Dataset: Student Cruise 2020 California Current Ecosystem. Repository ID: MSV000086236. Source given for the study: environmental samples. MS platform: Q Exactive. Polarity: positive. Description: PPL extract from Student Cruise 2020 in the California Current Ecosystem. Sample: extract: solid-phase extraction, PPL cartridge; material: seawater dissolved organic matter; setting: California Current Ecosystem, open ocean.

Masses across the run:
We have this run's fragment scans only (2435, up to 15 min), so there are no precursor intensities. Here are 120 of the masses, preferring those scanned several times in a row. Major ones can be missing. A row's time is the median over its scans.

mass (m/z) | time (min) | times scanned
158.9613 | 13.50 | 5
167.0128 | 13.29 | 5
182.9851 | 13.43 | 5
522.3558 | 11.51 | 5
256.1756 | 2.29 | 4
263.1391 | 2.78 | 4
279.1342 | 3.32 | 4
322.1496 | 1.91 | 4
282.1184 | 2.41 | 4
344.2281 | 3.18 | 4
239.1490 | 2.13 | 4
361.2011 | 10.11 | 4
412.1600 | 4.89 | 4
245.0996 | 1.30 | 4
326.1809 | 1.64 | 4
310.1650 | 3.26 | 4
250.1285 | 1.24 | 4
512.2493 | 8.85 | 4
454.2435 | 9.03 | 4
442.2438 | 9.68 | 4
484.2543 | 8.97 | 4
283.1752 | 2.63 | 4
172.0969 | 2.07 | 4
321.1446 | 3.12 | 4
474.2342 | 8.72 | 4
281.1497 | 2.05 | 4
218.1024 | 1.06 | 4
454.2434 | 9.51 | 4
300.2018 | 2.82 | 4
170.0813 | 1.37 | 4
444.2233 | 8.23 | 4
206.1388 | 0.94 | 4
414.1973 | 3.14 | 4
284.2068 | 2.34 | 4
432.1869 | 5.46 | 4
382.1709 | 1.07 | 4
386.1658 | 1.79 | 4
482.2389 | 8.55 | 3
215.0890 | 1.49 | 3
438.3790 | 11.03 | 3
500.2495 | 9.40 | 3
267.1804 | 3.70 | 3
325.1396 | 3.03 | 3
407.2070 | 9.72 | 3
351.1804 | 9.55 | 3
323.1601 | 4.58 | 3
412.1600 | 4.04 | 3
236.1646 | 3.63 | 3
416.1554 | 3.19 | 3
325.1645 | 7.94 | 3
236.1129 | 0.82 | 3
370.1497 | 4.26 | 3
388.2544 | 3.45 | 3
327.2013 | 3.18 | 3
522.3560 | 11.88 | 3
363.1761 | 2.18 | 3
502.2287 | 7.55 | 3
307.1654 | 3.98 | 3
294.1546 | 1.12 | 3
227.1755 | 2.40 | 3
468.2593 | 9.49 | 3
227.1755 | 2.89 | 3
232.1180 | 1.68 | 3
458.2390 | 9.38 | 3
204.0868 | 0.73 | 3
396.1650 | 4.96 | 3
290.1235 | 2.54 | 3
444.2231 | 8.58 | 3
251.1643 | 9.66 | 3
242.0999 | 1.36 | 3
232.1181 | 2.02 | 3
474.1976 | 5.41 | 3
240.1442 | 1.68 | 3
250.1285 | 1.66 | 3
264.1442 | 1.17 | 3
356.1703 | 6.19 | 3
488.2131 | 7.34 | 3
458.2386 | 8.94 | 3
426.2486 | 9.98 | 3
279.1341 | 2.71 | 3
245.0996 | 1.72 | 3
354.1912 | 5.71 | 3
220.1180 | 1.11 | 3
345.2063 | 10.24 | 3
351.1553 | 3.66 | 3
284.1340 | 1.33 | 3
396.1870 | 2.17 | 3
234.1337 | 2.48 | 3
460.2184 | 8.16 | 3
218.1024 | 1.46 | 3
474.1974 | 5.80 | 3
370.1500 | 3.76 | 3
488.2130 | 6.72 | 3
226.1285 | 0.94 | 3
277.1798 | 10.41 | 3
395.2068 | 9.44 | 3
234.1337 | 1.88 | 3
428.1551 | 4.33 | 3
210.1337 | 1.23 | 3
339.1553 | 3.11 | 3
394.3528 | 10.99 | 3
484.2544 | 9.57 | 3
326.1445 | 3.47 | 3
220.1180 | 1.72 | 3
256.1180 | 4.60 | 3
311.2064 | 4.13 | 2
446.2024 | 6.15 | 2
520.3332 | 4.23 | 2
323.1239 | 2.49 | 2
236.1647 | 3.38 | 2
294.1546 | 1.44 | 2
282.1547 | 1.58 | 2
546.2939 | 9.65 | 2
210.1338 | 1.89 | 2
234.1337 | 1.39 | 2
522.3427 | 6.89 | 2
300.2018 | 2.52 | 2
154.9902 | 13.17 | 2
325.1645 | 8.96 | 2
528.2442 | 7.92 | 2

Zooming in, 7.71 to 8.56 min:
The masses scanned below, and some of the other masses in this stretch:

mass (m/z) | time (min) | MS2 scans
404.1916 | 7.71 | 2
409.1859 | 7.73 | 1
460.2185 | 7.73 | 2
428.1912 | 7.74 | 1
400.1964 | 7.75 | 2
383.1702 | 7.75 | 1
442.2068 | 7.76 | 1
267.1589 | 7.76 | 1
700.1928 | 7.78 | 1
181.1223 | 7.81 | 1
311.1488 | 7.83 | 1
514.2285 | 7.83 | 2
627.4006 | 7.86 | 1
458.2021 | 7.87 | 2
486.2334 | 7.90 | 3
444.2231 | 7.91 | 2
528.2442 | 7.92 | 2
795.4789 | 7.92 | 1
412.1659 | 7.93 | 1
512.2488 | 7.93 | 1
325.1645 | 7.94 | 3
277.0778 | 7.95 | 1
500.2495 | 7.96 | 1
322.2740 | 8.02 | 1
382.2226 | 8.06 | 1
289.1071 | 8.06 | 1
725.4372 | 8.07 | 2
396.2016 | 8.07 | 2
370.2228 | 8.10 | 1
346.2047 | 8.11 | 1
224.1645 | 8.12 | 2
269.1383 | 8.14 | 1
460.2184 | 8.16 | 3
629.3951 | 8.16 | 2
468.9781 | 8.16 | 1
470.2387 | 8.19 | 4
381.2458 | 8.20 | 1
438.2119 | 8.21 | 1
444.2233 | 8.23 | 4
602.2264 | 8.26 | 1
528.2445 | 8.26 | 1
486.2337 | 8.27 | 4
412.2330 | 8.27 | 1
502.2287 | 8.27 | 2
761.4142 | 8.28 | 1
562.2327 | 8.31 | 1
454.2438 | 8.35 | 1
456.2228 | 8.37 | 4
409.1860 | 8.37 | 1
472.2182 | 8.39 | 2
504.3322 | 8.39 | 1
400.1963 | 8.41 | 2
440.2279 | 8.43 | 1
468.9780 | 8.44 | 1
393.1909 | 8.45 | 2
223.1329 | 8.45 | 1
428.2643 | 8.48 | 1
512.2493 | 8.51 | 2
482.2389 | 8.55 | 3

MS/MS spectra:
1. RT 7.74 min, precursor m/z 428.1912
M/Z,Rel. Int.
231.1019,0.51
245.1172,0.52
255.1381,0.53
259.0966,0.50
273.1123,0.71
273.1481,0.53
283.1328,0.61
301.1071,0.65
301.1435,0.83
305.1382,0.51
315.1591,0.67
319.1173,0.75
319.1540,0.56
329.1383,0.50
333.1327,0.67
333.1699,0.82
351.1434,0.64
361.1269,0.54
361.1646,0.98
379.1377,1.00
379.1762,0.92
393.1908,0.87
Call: Ion C20H30NO9+, likely [M+NH4]+ of C20H26O9; structure open.

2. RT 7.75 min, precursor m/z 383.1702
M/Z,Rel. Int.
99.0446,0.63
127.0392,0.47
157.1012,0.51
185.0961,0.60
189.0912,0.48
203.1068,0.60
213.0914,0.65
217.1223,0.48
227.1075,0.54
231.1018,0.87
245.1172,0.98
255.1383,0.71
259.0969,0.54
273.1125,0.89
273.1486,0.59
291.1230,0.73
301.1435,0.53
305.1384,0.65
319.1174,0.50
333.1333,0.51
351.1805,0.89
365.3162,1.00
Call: Ion formula probably C19H27O8+.
Fragment ions: 99.0446: C5H7O2+; 127.0392: C6H7O3+; 157.1012: C12H13+; 185.0961: C13H13O+; 189.0912: C12H13O2+; 203.1068: C13H15O2+; 217.1223: C14H17O2+; 231.1018: C14H15O3+; 245.1172: C15H17O3+; 255.1383: C17H19O2+; 273.1125: C16H17O4+; 273.1486: C17H21O3+; 291.1230: C16H19O5+; 301.1435: C18H21O4+; 305.1384: C17H21O5+
Ranked candidates for C19H26O8 [M+H]+: 14% Spathulin, C=C1C(=O)OC2C(OC(C)=O)C(C)C3C(O)CC(O)C3(C)C(OC(C)=O)C12; 4% C=C1C(=O)OC2CC3(C)C(O)CCC(O)(COC(C)=O)C3C(OC(C)=O)C12; 4% CC(=O)OC1CC2C(=O)C1(C)C(OC(C)=O)C1C(CC2(C)O)OC(=O)C1C; 78% other

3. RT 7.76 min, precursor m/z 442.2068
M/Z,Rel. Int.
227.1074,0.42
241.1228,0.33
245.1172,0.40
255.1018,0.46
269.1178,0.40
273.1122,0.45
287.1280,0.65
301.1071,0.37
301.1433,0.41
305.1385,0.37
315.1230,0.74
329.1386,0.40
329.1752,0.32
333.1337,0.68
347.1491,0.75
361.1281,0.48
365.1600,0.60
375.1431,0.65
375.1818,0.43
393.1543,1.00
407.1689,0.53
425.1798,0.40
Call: Ion C21H32NO9+, likely [M+NH4]+ of C21H28O9; structure open.
Fragment ions: 227.1074: C15H15O2+; 241.1228: C16H17O2+; 245.1172: C15H17O3+; 305.1385: C17H21O5+; 315.1230: C18H19O5+; 329.1386: C19H21O5+; 329.1752: C20H25O4+; 333.1337: C18H21O6+; 347.1491: C19H23O6+; 365.1600: C19H25O7+

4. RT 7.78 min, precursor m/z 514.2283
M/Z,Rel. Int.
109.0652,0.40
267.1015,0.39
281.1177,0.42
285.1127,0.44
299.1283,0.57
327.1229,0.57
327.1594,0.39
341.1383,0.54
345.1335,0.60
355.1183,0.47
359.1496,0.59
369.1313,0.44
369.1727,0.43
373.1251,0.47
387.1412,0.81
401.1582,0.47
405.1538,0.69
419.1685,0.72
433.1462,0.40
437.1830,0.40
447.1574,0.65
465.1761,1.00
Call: Ion C24H36NO11+, likely [M+NH4]+ of C24H32O11; structure open.

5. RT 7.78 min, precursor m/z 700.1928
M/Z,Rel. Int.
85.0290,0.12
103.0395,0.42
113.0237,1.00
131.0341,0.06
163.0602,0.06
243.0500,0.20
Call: Ion C26H38NO21+, likely [M+NH4]+ of C26H34O21; structure open.
Fragment ions: 85.0290: C4H5O2+; 103.0395: C4H7O3+; 113.0237: C5H5O3+; 131.0341: C5H7O4+; 163.0602: C6H11O5+; 243.0500: C10H11O7+

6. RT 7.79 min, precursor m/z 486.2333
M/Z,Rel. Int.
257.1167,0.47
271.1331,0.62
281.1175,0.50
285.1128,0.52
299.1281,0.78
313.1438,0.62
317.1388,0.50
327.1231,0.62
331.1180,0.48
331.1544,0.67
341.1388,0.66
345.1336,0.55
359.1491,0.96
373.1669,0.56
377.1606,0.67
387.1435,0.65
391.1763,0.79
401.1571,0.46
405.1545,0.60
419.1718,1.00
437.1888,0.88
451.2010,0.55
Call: Ion C23H36NO10+, likely [M+NH4]+ of C23H32O10; structure open.

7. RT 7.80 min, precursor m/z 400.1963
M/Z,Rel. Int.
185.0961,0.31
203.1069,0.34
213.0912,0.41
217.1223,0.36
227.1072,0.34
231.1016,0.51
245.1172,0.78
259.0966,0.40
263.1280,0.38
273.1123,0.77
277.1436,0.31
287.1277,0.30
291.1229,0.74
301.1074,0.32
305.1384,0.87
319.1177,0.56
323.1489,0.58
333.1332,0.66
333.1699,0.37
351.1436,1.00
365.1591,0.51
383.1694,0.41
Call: Ion C19H30NO8+, likely [M+NH4]+ of C19H26O8; structure open.
Fragment ions: 185.0961: C13H13O+; 203.1069: C13H15O2+; 213.0912: C14H13O2+; 217.1223: C14H17O2+; 263.1280: C15H19O4+; 273.1123: C16H17O4+; 277.1436: C16H21O4+; 287.1277: C17H19O4+; 291.1229: C16H19O5+; 301.1074: C17H17O5+; 305.1384: C17H21O5+; 319.1177: C17H19O6+

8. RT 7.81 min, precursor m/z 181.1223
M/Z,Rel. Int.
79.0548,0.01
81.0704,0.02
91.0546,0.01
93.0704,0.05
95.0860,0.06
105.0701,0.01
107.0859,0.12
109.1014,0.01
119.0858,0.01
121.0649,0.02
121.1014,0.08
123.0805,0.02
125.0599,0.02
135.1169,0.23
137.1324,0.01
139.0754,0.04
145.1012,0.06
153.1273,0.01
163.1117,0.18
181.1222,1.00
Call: [M+H]+ of C11H16O2, probably Dihydroactinidiolide, CC1(C)CCCC2(C)OC(=O)C=C12.
Fragment ions: 79.0548: C6H7+; 81.0704: C6H9+; 93.0704: C7H9+; 95.0860: C7H11+; 107.0859: C8H11+; 109.1014: C8H13+; 119.0858: C9H11+; 121.0649: C8H9O+; 121.1014: C9H13+; 123.0805: C8H11O+; 125.0599: C7H9O2+; 135.1169: C10H15+; 139.0754: C8H11O2+; 145.1012: C11H13+; 153.1273: C10H17O+; 163.1117: C11H15O+; 181.1222: C11H17O2+ (precursor)
Ranked candidates for C11H16O2 [M+H]+: 84% Dihydroactinidiolide, CC1(C)CCCC2(C)OC(=O)C=C12; 16% other

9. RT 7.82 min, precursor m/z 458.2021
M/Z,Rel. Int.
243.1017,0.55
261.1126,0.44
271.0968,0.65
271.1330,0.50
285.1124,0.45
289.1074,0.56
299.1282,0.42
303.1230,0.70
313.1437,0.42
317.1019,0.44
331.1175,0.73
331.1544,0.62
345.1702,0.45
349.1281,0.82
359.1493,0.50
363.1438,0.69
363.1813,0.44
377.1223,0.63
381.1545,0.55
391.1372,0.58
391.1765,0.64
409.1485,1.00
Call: Ion C21H32NO10+, likely [M+NH4]+ of C21H28O10; structure open.

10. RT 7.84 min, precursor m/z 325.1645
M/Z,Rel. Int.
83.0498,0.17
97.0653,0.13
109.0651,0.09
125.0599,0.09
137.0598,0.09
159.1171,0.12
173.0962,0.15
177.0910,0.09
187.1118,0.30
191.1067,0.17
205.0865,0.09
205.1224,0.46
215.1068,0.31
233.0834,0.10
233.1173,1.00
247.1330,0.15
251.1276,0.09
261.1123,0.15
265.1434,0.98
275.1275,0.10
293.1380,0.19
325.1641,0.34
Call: Ion C17H25O6+, likely [M+H]+ of C17H24O6; structure open.
Fragment ions: 83.0498: C5H7O+; 97.0653: C6H9O+; 109.0651: C7H9O+; 125.0599: C7H9O2+; 137.0598: C8H9O2+; 159.1171: C12H15+; 173.0962: C12H13O+; 177.0910: C11H13O2+; 187.1118: C13H15O+; 191.1067: C12H15O2+; 205.0865: C12H13O3+; 205.1224: C13H17O2+; 215.1068: C14H15O2+; 233.1173: C14H17O3+; 247.1330: C15H19O3+; 261.1123: C15H17O4+; 265.1434: C15H21O4+; 325.1641: C17H25O6+ (precursor)

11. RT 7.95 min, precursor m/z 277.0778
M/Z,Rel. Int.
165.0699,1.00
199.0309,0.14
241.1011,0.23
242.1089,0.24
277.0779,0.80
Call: Tentatively (2-Chlorophenyl)diphenylmethanol, OC(c1ccccc1)(c1ccccc1)c1ccccc1Cl (C19H15ClO, [M+H-H2O]+).
Fragment ions: 165.0699: C13H9+; 199.0309: C13H8Cl+; 241.1011: C19H13+; 242.1089: C19H14+•; 277.0779: C19H14Cl+ (precursor)
Ranked candidates: 68% (2-Chlorophenyl)diphenylmethanol, OC(c1ccccc1)(c1ccccc1)c1ccccc1Cl as [M+H-H2O]+; 7% (4-chlorophenyl)-diphenylmethanol, OC(c1ccccc1)(c1ccccc1)c1ccc(Cl)cc1 as [M+H-H2O]+; 7% 9-(2-chlorophenyl)-9H-fluorene, Clc1ccccc1C1c2ccccc2-c2ccccc21 as [M+H]+; 18% other

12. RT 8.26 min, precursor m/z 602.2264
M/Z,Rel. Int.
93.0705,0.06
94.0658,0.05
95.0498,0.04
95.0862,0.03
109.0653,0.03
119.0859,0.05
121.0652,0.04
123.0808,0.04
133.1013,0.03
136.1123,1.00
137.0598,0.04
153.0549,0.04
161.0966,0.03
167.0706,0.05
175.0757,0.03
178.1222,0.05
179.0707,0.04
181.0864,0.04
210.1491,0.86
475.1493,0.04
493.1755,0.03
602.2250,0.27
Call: Small ions: 136.1123 C9H14N+, 93.0705 C7H9+.

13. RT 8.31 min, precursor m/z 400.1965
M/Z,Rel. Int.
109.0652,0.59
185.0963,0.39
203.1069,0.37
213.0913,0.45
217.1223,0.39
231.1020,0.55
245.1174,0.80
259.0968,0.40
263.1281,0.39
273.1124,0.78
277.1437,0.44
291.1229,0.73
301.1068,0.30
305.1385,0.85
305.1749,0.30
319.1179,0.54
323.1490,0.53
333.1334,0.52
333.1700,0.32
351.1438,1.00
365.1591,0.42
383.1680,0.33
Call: Ion C19H30NO8+, likely [M+NH4]+ of C19H26O8; structure open.
Fragment ions: 109.0652: C7H9O+; 185.0963: C13H13O+; 203.1069: C13H15O2+; 213.0913: C14H13O2+; 217.1223: C14H17O2+; 263.1281: C15H19O4+; 273.1124: C16H17O4+; 277.1437: C16H21O4+; 291.1229: C16H19O5+; 305.1385: C17H21O5+; 305.1749: C18H25O4+; 319.1179: C17H19O6+; 323.1490: C17H23O6+; 333.1334: C18H21O6+

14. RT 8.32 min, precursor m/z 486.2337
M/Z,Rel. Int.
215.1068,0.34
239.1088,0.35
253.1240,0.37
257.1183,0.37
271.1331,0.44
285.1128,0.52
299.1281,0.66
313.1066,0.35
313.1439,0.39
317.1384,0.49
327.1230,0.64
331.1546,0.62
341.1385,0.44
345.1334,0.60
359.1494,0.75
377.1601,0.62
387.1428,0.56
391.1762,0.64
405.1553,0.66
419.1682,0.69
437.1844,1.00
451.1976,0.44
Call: Ion C23H36NO10+, likely [M+NH4]+ of C23H32O10; structure open.

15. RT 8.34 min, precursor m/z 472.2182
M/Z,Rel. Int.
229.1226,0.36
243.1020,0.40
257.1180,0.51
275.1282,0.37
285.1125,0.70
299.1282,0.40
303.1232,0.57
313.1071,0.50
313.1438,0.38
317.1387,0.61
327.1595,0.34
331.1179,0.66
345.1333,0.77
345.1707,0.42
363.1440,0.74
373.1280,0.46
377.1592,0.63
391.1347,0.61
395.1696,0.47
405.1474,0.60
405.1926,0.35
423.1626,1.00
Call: Ion C22H34NO10+, likely [M+NH4]+ of C22H30O10; structure open.

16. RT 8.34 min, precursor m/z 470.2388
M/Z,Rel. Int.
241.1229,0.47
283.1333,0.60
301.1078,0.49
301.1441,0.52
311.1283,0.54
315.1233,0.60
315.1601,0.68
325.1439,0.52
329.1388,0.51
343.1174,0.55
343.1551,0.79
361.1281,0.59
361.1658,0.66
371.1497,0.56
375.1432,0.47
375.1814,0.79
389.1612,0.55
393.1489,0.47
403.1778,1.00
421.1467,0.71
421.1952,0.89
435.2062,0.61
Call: Composition C23H36NO9+; not identified further.

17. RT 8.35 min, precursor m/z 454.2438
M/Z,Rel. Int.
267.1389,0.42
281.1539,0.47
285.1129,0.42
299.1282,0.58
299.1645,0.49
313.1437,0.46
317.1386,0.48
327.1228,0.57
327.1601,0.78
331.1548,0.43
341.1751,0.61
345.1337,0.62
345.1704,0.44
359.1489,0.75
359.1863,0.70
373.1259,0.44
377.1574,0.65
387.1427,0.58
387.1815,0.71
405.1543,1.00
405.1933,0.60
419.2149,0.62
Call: Composition C23H36NO8+; not identified further.

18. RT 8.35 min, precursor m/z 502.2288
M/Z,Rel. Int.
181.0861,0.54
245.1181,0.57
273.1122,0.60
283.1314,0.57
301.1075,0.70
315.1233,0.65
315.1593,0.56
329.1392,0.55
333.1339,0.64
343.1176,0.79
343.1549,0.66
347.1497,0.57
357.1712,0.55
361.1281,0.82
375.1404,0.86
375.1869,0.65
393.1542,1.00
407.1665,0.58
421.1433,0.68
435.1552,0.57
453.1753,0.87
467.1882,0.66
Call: Likely calcium adduct ion: CaC18H39N4O8Na+.

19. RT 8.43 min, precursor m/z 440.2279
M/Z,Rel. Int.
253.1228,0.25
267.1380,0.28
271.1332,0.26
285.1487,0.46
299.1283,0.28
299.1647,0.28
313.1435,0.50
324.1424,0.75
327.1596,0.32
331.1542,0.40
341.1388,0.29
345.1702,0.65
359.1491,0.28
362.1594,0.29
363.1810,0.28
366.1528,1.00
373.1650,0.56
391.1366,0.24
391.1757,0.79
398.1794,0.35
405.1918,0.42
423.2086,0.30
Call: Composition C22H34NO8+; not identified further.
Fragment ions: 299.1647: C19H23O3+; 313.1435: C19H21O4+; 327.1596: C20H23O4+; 331.1542: C19H23O5+; 341.1388: C20H21O5+; 345.1702: C20H25O5+; 359.1491: C20H23O6+; 363.1810: C20H27O6+; 373.1650: C21H25O6+; 391.1757: C21H27O7+; 405.1918: C22H29O7+

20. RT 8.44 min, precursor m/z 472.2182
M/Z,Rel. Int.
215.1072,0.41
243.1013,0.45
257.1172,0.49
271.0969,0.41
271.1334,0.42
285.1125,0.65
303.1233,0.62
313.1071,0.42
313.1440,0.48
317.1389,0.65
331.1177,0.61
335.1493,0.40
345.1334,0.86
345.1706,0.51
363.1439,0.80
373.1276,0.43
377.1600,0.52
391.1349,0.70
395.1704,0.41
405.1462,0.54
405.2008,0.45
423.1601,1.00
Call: Composition C22H34NO10+; not identified further.
Fragment ions: 215.1072: C14H15O2+; 257.1172: C16H17O3+; 313.1440: C19H21O4+; 335.1493: C18H23O6+; 345.1334: C19H21O6+; 345.1706: C20H25O5+; 377.1600: C20H25O7+; 395.1704: C20H27O8+; 405.2008: C18H31NO9+•

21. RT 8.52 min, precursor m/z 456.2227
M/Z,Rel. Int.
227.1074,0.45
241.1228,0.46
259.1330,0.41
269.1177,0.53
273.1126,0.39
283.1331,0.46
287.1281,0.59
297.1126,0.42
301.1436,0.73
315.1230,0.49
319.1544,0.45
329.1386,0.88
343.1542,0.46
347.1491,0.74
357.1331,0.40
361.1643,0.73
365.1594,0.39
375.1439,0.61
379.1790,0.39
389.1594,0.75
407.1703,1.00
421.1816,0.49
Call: Ion C22H34NO9+, likely [M+NH4]+ of C22H30O9; structure open.

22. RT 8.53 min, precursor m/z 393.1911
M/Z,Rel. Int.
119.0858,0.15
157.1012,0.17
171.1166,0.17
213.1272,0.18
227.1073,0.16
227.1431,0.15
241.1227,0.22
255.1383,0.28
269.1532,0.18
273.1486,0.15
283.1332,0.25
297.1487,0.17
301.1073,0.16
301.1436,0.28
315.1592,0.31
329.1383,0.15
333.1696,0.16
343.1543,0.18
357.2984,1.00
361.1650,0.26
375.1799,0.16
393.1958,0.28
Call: Ion C21H29O7+, likely [M+H]+ of C21H28O7; structure open.
Fragment ions: 119.0858: C9H11+; 157.1012: C12H13+; 171.1166: C13H15+; 213.1272: C15H17O+; 227.1073: C15H15O2+; 227.1431: C16H19O+; 241.1227: C16H17O2+; 255.1383: C17H19O2+; 273.1486: C17H21O3+; 283.1332: C18H19O3+; 297.1487: C19H21O3+; 301.1436: C18H21O4+; 315.1592: C19H23O4+; 343.1543: C20H23O5+; 361.1650: C20H25O6+; 393.1958: C21H29O7+ (precursor)

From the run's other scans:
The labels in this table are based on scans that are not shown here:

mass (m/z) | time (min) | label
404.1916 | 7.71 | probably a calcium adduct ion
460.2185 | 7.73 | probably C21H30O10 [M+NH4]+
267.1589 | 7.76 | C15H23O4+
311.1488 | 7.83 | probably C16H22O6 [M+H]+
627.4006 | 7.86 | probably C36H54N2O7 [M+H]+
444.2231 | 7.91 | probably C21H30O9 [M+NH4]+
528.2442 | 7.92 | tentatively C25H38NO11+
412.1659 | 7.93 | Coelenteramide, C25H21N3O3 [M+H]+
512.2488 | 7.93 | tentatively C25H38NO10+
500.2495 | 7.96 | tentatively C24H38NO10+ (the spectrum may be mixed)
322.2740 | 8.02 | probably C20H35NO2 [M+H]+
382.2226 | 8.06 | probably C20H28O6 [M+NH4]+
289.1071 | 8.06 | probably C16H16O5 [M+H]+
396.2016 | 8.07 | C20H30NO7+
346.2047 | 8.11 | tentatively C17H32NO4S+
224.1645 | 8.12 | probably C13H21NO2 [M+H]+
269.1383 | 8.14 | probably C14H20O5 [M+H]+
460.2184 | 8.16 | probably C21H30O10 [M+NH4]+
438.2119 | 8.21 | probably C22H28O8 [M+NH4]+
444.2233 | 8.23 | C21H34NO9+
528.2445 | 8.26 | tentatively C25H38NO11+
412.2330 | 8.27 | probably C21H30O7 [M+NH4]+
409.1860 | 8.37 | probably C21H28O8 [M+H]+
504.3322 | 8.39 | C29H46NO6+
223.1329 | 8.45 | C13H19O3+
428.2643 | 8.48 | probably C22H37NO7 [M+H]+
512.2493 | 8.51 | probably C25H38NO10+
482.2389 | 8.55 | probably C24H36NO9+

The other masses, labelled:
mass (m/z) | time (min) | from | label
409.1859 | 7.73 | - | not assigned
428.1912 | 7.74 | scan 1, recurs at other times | probably C20H26O9 [M+NH4]+ (perhaps background, or a peak's tail)
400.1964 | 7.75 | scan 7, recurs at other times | probably C19H26O8 [M+NH4]+ (perhaps background, or a peak's tail)
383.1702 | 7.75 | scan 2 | tentatively C19H27O8+
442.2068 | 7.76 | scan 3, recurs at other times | probably C21H28O9 [M+NH4]+ (perhaps background, or a peak's tail)
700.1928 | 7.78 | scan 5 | probably C26H34O21 [M+NH4]+
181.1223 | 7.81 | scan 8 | likely Dihydroactinidiolide, C11H16O2 [M+H]+
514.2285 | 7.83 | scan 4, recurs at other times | probably C24H32O11 [M+NH4]+ (perhaps background, or a peak's tail)
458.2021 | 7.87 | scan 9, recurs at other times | probably C21H28O10 [M+NH4]+ (perhaps background, or a peak's tail)
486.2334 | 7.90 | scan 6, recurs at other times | probably C23H32O10 [M+NH4]+ (perhaps background, or a peak's tail)
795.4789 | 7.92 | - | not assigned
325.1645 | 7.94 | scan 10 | probably C17H24O6 [M+H]+
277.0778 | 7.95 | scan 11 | tentatively (2-Chlorophenyl)diphenylmethanol, C19H15ClO [M+H-H2O]+
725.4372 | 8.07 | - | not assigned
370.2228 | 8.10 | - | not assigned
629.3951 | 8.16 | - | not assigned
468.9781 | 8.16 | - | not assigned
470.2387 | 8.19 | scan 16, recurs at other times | probably C23H36NO9+ (perhaps background, or a peak's tail)
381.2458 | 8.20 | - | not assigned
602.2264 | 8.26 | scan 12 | not assigned
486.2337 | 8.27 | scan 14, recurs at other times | probably C23H32O10 [M+NH4]+ (perhaps background, or a peak's tail)
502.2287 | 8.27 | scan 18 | probably a calcium adduct ion
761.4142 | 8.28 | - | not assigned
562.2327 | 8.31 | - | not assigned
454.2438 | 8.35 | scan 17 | probably C23H36NO8+
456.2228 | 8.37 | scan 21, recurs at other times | probably C22H30O9 [M+NH4]+ (perhaps background, or a peak's tail)
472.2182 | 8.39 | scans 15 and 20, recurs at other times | probably C22H30O10 [M+NH4]+ (perhaps background, or a peak's tail)
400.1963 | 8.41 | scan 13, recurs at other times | probably C19H26O8 [M+NH4]+ (perhaps background, or a peak's tail)
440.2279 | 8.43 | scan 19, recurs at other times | C22H34NO8+ (perhaps background, or a peak's tail)
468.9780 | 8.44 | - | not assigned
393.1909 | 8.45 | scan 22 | probably C21H28O7 [M+H]+